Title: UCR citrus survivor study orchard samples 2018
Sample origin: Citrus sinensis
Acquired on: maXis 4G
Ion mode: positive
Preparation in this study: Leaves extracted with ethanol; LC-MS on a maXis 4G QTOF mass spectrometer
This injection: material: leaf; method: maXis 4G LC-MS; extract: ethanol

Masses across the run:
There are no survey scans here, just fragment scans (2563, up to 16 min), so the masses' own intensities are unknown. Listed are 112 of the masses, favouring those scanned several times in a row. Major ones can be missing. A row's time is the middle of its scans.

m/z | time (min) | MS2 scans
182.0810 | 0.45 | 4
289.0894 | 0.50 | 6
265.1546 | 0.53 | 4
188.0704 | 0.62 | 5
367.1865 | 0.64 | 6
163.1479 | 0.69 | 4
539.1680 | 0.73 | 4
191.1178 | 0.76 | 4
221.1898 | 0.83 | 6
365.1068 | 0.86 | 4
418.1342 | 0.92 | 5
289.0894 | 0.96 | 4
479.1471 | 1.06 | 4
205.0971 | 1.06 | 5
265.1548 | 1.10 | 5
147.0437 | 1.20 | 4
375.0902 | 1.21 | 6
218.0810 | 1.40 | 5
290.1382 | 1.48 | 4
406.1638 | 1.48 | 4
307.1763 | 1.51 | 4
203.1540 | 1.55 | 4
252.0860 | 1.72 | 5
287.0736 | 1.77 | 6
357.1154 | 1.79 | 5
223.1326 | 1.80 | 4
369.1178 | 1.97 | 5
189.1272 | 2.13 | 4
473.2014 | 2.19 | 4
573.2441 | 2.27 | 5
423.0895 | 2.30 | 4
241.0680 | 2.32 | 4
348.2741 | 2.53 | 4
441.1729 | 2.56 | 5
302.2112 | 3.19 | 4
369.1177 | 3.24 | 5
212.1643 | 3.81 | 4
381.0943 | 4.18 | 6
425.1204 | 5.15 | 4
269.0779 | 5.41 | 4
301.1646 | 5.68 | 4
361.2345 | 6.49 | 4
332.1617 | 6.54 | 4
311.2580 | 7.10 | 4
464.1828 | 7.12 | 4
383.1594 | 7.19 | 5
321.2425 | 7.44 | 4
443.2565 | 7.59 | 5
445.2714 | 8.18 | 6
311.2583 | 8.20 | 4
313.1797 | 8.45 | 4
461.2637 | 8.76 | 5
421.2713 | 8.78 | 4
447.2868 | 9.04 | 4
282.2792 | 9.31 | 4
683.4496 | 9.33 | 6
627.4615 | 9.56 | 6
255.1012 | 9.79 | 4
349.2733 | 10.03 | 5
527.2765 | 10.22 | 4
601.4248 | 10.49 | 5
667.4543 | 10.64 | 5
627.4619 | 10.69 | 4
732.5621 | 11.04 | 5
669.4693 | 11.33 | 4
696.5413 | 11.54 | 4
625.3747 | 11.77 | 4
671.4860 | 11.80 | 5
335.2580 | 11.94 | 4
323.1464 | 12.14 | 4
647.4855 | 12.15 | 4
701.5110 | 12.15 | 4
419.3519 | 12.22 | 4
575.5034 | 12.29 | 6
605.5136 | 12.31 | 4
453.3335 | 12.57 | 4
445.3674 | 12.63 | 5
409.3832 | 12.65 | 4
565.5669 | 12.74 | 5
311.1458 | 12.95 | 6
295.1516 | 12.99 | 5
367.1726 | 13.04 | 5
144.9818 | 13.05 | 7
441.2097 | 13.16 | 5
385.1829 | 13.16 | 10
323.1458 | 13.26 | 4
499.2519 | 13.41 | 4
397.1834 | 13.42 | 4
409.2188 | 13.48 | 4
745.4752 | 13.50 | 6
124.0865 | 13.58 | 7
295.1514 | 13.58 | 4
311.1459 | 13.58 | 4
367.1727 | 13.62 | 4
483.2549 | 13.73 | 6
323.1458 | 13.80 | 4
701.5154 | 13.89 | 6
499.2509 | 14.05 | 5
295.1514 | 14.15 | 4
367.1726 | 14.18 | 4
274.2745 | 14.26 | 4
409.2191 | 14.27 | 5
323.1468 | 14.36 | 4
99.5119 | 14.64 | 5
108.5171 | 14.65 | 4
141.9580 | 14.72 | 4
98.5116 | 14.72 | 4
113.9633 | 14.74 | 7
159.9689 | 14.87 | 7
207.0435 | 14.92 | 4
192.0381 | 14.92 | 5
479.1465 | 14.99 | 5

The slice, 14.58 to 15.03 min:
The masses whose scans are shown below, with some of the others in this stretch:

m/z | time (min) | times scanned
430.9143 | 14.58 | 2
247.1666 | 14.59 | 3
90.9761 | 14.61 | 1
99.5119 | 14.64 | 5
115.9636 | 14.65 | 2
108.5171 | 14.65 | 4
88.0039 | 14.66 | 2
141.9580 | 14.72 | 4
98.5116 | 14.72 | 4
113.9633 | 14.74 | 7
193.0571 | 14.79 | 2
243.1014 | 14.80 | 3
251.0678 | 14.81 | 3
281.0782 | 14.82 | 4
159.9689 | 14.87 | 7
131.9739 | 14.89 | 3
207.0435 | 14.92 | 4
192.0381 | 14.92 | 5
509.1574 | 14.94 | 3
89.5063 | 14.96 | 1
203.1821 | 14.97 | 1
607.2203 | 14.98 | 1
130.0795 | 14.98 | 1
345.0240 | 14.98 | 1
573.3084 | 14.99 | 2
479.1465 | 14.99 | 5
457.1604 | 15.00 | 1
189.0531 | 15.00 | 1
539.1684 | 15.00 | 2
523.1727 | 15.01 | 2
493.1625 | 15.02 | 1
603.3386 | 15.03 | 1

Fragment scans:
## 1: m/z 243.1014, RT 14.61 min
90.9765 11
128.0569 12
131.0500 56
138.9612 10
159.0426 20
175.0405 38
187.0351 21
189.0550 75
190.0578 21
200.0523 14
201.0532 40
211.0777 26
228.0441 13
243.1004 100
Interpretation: Ion formula C15H15O3+; adduct and structure open.

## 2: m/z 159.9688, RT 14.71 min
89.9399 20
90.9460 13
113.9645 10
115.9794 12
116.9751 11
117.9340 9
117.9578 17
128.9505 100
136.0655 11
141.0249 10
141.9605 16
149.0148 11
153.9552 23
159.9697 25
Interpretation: Likely inorganic or metal-containing ion. Confidence 0.65.

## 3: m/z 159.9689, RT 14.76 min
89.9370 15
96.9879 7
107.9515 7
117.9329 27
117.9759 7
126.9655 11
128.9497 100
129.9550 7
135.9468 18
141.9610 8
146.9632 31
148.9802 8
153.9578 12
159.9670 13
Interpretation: Likely inorganic or metal-containing ion. Confidence 0.80.

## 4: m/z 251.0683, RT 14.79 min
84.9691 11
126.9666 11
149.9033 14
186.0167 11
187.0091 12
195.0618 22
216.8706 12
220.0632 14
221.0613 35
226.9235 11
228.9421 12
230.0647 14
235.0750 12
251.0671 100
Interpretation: Ion formula C14H12NaO3+; adduct and structure open. Another ion of the same compound would help confirm this. Much of the strong signal is not assigned to this ion.

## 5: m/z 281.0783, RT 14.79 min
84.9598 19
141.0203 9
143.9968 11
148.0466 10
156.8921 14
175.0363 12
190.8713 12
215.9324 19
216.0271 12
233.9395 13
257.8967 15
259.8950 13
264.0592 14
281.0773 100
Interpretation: Best ion formula, uncertain: C15H14NaO4+. A better scan would help confirm this. Much of the strong signal is not assigned to this ion.

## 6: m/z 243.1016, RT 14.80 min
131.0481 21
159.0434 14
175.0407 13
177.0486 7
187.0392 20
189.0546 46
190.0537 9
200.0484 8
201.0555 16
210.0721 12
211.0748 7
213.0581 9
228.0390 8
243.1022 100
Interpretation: Mass differences fit CH4O to 211.0748, C4H8 to 187.0392. Tentative formulas, best first: C15H15O3+, score 0.61. Assuming C15H15O3+: fragment formulas: 211.0748 C14H11O2+, 189.0546 C11H9O3+, 187.0392 C11H7O3+, 159.0434 C10H7O2+, 131.0481 C9H7O+. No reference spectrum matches.

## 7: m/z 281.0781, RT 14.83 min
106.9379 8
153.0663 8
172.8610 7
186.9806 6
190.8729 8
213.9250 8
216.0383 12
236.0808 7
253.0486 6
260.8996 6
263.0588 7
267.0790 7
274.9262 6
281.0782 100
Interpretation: Best ion formula, uncertain: C15H14NaO4+.

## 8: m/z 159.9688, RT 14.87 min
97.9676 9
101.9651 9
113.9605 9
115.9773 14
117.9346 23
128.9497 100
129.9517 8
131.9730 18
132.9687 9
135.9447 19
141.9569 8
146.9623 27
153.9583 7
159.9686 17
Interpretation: Likely inorganic or metal-containing ion. Confidence 0.80.

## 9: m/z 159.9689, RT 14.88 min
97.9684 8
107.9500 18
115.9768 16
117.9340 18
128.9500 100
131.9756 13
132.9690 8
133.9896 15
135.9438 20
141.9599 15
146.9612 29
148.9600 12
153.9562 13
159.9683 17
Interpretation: Likely inorganic or metal-containing ion. Confidence 0.80.

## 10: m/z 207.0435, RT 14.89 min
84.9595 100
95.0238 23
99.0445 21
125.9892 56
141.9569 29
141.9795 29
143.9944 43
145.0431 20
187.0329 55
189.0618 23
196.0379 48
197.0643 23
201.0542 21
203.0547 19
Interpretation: Small ions: 99.0445 C5H7O2+. Formula: undetermined. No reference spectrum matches.

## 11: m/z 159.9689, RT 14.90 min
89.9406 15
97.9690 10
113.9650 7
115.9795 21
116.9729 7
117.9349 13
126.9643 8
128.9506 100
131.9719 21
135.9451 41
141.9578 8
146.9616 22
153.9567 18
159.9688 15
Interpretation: Likely inorganic or metal-containing ion. Confidence 0.80.

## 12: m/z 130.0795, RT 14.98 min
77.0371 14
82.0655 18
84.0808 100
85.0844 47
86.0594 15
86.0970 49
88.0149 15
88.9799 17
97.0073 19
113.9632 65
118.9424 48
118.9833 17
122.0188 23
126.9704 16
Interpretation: Formula: undetermined. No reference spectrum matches.

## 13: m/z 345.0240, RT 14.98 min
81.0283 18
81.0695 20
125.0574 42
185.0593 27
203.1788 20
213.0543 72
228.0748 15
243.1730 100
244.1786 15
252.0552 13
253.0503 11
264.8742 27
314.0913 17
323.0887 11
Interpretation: Small ions: 81.0695 C6H9+. Formula: undetermined. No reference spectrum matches.

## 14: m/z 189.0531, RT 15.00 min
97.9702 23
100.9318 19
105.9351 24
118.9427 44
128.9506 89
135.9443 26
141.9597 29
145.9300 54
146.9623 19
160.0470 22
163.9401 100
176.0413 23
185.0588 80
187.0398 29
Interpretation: Formula: undetermined. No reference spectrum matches.

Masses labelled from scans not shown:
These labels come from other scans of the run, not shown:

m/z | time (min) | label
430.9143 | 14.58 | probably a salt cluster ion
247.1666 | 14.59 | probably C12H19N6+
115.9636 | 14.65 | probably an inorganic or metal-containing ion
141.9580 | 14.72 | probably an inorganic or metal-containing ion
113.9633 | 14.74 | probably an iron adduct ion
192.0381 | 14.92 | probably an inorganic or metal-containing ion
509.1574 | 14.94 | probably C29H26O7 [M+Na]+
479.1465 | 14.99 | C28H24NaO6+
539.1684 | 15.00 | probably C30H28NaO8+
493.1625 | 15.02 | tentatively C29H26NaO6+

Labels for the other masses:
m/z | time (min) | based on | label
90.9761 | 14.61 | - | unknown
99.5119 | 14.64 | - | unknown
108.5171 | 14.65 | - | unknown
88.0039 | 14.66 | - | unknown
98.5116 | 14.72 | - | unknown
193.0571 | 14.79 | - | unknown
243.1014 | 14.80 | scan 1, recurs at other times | probably C15H15O3+ (perhaps background, or a peak's tail)
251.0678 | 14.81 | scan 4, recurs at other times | probably C14H12NaO3+ (the spectrum may be mixed) (perhaps background, or a peak's tail)
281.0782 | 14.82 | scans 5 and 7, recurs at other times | tentatively C15H14NaO4+ (the spectrum may be mixed) (perhaps background, or a peak's tail)
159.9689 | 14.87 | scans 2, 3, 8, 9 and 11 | probably an inorganic or metal-containing ion
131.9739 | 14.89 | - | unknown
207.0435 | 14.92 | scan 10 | unknown
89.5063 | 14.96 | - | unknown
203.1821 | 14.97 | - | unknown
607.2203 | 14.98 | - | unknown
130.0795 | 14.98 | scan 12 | unknown
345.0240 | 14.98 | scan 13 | unknown
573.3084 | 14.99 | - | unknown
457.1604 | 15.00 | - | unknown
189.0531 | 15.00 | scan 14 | unknown
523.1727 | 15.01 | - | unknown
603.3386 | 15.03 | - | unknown